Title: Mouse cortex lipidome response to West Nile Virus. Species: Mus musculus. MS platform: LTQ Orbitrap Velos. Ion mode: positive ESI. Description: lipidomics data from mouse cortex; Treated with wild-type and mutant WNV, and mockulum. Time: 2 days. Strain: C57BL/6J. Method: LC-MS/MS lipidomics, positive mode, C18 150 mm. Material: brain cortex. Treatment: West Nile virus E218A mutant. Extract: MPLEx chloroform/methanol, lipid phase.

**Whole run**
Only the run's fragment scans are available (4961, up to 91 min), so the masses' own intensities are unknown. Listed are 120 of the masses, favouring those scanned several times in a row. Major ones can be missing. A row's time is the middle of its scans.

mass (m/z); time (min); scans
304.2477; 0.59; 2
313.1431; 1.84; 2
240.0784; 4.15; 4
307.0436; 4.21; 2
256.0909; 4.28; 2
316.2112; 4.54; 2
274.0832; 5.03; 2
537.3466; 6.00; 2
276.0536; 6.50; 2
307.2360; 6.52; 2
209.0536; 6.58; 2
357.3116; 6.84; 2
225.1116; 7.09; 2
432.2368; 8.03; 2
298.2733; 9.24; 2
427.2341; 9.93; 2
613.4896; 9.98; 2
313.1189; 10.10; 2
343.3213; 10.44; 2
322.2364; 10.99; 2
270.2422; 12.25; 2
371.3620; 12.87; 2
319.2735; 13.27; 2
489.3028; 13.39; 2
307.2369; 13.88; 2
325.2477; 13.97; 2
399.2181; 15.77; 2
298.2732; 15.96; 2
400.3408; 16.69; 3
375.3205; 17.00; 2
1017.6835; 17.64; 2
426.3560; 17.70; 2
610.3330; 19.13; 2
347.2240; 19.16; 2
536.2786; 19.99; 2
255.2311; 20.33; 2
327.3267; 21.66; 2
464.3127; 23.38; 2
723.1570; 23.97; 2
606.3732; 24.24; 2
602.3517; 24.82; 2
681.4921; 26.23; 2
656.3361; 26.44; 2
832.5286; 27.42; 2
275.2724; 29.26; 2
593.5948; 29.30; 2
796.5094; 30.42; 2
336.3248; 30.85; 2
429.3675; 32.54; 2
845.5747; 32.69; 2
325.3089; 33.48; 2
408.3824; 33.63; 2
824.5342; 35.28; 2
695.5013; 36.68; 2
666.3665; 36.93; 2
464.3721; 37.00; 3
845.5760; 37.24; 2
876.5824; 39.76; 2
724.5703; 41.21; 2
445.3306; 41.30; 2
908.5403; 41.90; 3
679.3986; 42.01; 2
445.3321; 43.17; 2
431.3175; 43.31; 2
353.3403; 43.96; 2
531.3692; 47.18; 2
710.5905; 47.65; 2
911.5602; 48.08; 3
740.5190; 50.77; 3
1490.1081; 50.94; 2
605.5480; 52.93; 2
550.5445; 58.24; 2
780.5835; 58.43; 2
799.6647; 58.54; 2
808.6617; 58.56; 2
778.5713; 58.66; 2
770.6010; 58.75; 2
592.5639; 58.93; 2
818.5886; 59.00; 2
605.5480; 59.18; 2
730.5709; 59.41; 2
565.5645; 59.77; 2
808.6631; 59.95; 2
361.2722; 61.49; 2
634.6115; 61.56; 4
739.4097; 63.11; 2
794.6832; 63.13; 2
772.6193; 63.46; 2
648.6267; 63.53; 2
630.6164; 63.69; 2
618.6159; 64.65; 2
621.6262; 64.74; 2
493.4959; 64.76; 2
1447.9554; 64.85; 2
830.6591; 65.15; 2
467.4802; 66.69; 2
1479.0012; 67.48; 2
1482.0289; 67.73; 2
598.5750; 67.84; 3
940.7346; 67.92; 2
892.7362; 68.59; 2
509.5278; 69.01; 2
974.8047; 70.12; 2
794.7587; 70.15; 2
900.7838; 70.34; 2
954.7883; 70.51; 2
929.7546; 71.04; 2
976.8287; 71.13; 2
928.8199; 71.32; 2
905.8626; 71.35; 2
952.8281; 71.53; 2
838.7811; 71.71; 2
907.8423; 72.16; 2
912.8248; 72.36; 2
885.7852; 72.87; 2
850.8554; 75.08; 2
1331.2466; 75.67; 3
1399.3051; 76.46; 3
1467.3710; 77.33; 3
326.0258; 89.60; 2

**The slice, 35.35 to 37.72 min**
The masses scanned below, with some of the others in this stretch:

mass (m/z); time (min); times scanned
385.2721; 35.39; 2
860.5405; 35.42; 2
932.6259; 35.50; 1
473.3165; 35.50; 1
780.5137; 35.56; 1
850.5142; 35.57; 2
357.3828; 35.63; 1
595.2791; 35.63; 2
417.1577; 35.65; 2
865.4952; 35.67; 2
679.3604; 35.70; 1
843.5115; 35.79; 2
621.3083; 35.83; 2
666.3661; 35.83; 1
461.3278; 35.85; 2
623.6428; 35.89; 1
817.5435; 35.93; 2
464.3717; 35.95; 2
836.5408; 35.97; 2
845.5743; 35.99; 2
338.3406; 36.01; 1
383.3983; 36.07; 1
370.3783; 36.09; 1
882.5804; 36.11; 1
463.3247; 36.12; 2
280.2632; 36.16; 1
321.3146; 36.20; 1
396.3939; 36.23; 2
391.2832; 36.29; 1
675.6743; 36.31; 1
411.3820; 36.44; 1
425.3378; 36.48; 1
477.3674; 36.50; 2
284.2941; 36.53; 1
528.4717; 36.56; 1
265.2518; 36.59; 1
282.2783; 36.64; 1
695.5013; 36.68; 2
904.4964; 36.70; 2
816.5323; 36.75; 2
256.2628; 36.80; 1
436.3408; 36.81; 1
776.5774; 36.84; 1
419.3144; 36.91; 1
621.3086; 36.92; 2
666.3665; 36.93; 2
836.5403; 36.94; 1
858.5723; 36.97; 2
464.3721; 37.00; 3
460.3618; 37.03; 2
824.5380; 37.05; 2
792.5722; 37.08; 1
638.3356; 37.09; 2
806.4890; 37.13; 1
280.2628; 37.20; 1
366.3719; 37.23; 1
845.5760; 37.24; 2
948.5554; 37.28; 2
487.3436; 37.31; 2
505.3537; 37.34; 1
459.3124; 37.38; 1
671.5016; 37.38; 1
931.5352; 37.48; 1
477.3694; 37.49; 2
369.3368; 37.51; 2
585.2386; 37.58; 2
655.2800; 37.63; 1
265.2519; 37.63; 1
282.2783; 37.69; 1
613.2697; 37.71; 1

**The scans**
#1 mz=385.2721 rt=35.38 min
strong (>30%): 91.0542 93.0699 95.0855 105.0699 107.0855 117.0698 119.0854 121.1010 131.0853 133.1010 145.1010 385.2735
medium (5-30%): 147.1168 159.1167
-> Composition C25H37O3+; not identified further. Estimated probability 1.00.
Peak formulas, by exact mass:
91.0542: C7H7+
93.0699: C7H9+
95.0855: C7H11+
105.0699: C8H9+
107.0855: C8H11+
117.0698: C9H9+
119.0854: C9H11+
121.1010: C9H13+
131.0853: C10H11+
133.1010: C10H13+
145.1010: C11H13+
147.1168: C11H15+
159.1167: C12H15+
385.2735: precursor

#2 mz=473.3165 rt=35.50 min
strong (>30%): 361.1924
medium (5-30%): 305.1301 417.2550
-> Ion formula probably C29H46O3P+. Estimated probability 0.72. Likely class: Benzene and substituted derivatives.
Peak formulas, by exact mass:
305.1301: C17H22O3P+
361.1924: C21H30O3P+
417.2550: C25H38O3P+ loss of C4H8

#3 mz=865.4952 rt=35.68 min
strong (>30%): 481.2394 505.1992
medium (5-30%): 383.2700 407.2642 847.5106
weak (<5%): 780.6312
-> C48H75NaO10P+; most likely C48H75O10P as [M+Na]+. No structure assigned. A better scan would help confirm this. Estimated probability 0.75.
Peak formulas, by exact mass:
505.1992: C26H34O8P+

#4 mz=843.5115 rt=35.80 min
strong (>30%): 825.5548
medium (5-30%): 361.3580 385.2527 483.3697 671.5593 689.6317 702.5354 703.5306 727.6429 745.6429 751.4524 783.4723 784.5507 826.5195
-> Ion formula probably C48H76O10P+. This ion alone may not settle the call. Much of the strong signal is not assigned to this ion.

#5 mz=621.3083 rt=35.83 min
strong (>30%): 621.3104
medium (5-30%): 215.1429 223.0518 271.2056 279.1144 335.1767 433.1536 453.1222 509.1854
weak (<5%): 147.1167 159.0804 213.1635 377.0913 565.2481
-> C33H51O7P2+; most likely C33H50O7P2 as [M+H]+. No structure assigned. Estimated probability 0.96. Likely class: Benzene and substituted derivatives.
Peak formulas, by exact mass:
147.1167: C11H15+
159.0804: C11H11O+
213.1635: C16H21+
215.1429: C15H19O+
223.0518: C11H12O3P+
271.2056: C19H27O+
279.1144: C15H20O3P+
335.1767: C19H28O3P+
377.0913: C15H23O7P2+
433.1536: C19H31O7P2+
453.1222: C21H27O7P2+
509.1854: C25H35O7P2+
565.2481: C29H43O7P2+ loss of C4H8
621.3104: precursor

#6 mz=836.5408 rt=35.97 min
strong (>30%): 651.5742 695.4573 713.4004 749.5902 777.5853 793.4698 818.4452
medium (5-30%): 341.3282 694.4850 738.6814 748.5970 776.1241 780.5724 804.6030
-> Ion formula probably C46H79NO10P+.

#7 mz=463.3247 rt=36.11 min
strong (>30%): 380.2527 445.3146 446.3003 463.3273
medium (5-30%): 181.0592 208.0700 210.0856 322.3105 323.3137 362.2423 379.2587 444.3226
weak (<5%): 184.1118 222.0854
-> Precursor loses NH3 to 446.3003, H2O to 445.3146. Candidate ion formulas, none certain: C23H44N4NaO4+, score 0.35.

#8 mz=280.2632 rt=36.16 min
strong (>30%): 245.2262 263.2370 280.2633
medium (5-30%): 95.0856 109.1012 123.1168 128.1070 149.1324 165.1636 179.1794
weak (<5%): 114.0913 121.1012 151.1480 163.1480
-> Composition C18H34NO+; not identified further. Estimated probability 1.00. Likely class: Fatty Acyls.
Peak formulas, by exact mass:
95.0856: C7H11+
109.1012: C8H13+
114.0913: C6H12NO+
121.1012: C9H13+
123.1168: C9H15+
128.1070: C7H14NO+
149.1324: C11H17+
151.1480: C11H19+
163.1480: C12H19+
165.1636: C12H21+
179.1794: C13H23+
245.2262: C18H29+ loss of H2O + NH3
263.2370: C18H31O+ loss of NH3
280.2633: precursor

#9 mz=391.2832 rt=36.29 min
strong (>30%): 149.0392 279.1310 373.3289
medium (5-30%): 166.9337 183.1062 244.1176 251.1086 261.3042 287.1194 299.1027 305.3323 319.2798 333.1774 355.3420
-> Ion formula probably C24H39O4+. A better scan would help confirm this. Much of the strong signal is not assigned to this ion.

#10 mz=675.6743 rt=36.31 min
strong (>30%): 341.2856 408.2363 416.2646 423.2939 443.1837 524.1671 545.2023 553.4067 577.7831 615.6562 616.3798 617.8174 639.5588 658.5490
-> Ion formula probably C44H87N2O2+. This ion alone may not settle the call.

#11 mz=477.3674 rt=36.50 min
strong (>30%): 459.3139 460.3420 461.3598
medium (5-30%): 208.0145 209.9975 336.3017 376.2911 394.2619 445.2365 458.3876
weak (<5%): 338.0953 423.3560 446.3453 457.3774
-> Ion formula probably C28H49N2O4+.

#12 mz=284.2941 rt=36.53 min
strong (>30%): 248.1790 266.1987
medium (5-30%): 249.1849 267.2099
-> Ion formula probably C18H38NO+. Much of the strong signal is not assigned to this ion.

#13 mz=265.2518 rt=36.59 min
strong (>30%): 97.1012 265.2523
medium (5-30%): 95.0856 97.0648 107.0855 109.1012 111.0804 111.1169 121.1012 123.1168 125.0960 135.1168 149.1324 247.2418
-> Composition C18H33O+; not identified further. Estimated probability 1.00. Likely class: Fatty Acyls.
Peak formulas, by exact mass:
95.0856: C7H11+
97.0648: C6H9O+
97.1012: C7H13+
107.0855: C8H11+
109.1012: C8H13+
111.0804: C7H11O+
111.1169: C8H15+
121.1012: C9H13+
123.1168: C9H15+
125.0960: C8H13O+
135.1168: C10H15+
149.1324: C11H17+
247.2418: C18H31+ loss of H2O
265.2523: precursor

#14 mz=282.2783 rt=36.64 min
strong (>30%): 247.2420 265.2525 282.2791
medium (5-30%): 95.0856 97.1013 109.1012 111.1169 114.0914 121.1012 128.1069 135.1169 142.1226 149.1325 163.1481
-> A weak lead: FA 18:1 amide, C18H35NO, [M+H]+. Estimated probability 0.51.
Peak formulas, by exact mass:
95.0856: C7H11+
97.1013: C7H13+
109.1012: C8H13+
111.1169: C8H15+
114.0914: C6H12NO+
121.1012: C9H13+
128.1069: C7H14NO+
135.1169: C10H15+
142.1226: C8H16NO+
149.1325: C11H17+
247.2420: C18H31+ loss of H2O + NH3
265.2525: C18H33O+ loss of NH3
282.2791: precursor

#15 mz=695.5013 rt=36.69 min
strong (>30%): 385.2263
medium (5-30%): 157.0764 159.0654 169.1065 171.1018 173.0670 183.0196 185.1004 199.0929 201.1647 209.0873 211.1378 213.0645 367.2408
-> By mass alone: 171.1018 C9H15O3+, 157.0764 C10H9N2+.

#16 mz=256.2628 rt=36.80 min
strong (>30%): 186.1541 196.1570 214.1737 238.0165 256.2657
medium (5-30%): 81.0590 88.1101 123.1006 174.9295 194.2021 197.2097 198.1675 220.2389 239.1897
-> Ion formula probably C16H34NO+. A better scan would help confirm this. Much of the strong signal is not assigned to this ion.

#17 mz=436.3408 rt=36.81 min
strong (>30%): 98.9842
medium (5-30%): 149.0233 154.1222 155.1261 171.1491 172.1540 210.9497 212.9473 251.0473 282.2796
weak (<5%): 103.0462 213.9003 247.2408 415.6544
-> Ion formula probably C26H46NO4+. A better scan would help confirm this. Much of the strong signal is not assigned to this ion.

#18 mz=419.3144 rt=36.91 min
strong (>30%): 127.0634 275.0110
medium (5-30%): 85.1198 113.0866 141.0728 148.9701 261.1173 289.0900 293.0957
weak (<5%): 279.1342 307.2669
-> Ion formula probably C26H43O4+. This ion alone may not settle the call. Much of the strong signal is not assigned to this ion.

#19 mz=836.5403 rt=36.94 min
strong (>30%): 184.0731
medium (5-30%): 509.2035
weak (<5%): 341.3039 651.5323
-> Probably PS 40:6, C46H78NO10P, as [M+H]+. A better scan would help confirm this. Estimated probability 0.87.
Peak formulas, by exact mass:
184.0731: C5H15NO4P+

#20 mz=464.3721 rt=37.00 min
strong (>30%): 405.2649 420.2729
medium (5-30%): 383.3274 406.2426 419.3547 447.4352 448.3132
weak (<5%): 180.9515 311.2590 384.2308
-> Ion formula probably C28H50NO4+. A better scan would help confirm this. Much of the strong signal is not assigned to this ion.

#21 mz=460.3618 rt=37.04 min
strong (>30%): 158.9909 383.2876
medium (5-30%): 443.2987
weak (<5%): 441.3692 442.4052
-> Composition C25H50NO6+; not identified further. A better scan would help confirm this. Much of the strong signal is not assigned to this ion.

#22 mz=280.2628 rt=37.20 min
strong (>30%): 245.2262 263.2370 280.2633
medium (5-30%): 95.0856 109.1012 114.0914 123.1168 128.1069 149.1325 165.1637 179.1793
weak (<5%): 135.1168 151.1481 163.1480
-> Composition C18H34NO+; not identified further. Estimated probability 1.00. Likely class: Fatty Acyls.
Peak formulas, by exact mass:
95.0856: C7H11+
109.1012: C8H13+
114.0914: C6H12NO+
123.1168: C9H15+
128.1069: C7H14NO+
135.1168: C10H15+
149.1325: C11H17+
151.1481: C11H19+
163.1480: C12H19+
165.1637: C12H21+
179.1793: C13H23+
245.2262: C18H29+ loss of H2O + NH3
263.2370: C18H31O+ loss of NH3
280.2633: precursor

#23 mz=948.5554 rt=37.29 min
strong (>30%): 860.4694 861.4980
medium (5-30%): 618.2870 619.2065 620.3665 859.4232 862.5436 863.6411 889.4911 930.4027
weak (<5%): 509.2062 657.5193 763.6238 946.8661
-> Ion formula probably C51H83NO13P+. This ion alone may not settle the call.

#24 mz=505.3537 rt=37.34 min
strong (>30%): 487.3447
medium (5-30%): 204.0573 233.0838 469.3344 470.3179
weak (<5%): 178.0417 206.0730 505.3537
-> Precursor loses H2O to 487.3447, 2 H2O to 469.3344. Candidate ion formulas, none certain: C30H50ClN2O2+, score 0.20.

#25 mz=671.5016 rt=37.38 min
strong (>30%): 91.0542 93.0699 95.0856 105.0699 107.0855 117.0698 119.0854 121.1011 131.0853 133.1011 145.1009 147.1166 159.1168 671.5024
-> Ion formula probably C45H67O4+.
Peak formulas, by exact mass:
91.0542: C7H7+
93.0699: C7H9+
95.0856: C7H11+
105.0699: C8H9+
107.0855: C8H11+
117.0698: C9H9+
119.0854: C9H11+
121.1011: C9H13+
131.0853: C10H11+
133.1011: C10H13+
145.1009: C11H13+
147.1166: C11H15+
159.1168: C12H15+
671.5024: precursor

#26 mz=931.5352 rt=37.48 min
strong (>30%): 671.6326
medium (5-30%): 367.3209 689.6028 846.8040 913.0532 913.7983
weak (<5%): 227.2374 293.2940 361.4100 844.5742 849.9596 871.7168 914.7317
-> Ion formula probably C51H80O13P+. A better scan would help confirm this. Much of the strong signal is not assigned to this ion.

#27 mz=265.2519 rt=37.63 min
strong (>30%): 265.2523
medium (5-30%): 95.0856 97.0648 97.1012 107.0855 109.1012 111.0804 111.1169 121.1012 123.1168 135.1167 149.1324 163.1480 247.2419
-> Composition C18H33O+; not identified further. Estimated probability 1.00. Likely class: Fatty Acyls.
Peak formulas, by exact mass:
95.0856: C7H11+
97.0648: C6H9O+
97.1012: C7H13+
107.0855: C8H11+
109.1012: C8H13+
111.0804: C7H11O+
111.1169: C8H15+
121.1012: C9H13+
123.1168: C9H15+
135.1167: C10H15+
149.1324: C11H17+
163.1480: C12H19+
247.2419: C18H31+ loss of H2O
265.2523: precursor

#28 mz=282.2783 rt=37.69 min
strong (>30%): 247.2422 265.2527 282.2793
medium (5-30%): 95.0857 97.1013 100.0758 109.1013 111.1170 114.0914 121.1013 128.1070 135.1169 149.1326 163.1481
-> A weak lead: FA 18:1 amide, C18H35NO, [M+H]+. Estimated probability 0.50.
Peak formulas, by exact mass:
95.0857: C7H11+
97.1013: C7H13+
100.0758: C5H10NO+
109.1013: C8H13+
111.1170: C8H15+
114.0914: C6H12NO+
121.1013: C9H13+
128.1070: C7H14NO+
135.1169: C10H15+
149.1326: C11H17+
247.2422: C18H31+ loss of H2O + NH3
265.2527: C18H33O+ loss of NH3
282.2793: precursor

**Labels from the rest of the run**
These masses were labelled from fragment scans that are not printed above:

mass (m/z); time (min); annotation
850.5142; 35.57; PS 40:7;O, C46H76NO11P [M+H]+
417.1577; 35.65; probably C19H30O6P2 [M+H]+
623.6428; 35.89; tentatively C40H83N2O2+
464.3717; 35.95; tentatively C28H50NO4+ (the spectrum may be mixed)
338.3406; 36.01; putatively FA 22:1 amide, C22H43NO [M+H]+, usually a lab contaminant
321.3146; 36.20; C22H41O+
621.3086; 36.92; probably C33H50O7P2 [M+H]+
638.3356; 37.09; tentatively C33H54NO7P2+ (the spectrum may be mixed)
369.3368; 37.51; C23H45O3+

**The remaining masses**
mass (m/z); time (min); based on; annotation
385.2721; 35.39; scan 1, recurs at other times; C25H37O3+ (perhaps background, or a peak's tail)
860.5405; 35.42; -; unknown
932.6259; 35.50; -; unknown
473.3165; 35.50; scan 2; tentatively C29H46O3P+
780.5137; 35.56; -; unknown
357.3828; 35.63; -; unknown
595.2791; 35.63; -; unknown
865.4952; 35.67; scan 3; probably C48H75O10P [M+Na]+
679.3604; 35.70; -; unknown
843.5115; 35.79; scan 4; tentatively C48H76O10P+ (the spectrum may be mixed)
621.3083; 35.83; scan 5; probably C33H50O7P2 [M+H]+
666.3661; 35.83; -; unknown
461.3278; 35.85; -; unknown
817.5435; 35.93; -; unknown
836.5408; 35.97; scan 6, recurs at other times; tentatively C46H79NO10P+ (perhaps background, or a peak's tail)
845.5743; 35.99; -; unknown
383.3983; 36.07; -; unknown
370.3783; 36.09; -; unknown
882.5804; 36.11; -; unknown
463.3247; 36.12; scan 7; unknown
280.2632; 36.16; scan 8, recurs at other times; C18H34NO+ (perhaps background, or a peak's tail)
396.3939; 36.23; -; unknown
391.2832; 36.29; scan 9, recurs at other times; tentatively C24H39O4+ (the spectrum may be mixed) (perhaps background, or a peak's tail)
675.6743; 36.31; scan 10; tentatively C44H87N2O2+
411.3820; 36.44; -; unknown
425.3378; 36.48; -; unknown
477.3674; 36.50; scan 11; tentatively C28H49N2O4+
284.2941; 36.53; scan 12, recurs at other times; tentatively C18H38NO+ (the spectrum may be mixed) (perhaps background, or a peak's tail)
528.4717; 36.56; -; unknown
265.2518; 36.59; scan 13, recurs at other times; C18H33O+ (perhaps background, or a peak's tail)
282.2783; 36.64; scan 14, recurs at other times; tentatively FA 18:1 amide, C18H35NO [M+H]+, usually a lab contaminant (perhaps background, or a peak's tail)
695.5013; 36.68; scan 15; unknown
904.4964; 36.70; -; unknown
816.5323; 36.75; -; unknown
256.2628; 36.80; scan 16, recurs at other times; tentatively C16H34NO+ (the spectrum may be mixed) (perhaps background, or a peak's tail)
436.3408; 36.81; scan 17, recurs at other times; tentatively C26H46NO4+ (the spectrum may be mixed) (perhaps background, or a peak's tail)
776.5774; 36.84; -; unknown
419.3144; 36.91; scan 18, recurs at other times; tentatively C26H43O4+ (the spectrum may be mixed) (perhaps background, or a peak's tail)
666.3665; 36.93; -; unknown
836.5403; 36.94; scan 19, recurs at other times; likely PS 40:6, C46H78NO10P [M+H]+ (perhaps background, or a peak's tail)
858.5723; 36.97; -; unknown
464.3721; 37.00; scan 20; tentatively C28H50NO4+ (the spectrum may be mixed)
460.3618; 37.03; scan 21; probably C25H50NO6+ (the spectrum may be mixed)
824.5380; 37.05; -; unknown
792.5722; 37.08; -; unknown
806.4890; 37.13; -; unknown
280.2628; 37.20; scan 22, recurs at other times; C18H34NO+ (perhaps background, or a peak's tail)
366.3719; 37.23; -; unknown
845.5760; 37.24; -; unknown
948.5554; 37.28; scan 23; tentatively C51H83NO13P+
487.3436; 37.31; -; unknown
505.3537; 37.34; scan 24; unknown
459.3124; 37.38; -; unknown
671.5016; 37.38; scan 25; tentatively C45H67O4+
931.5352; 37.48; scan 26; tentatively C51H80O13P+ (the spectrum may be mixed)
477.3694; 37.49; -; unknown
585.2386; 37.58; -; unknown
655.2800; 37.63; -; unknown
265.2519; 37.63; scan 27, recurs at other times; C18H33O+ (perhaps background, or a peak's tail)
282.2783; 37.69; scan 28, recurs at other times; tentatively FA 18:1 amide, C18H35NO [M+H]+, usually a lab contaminant (perhaps background, or a peak's tail)
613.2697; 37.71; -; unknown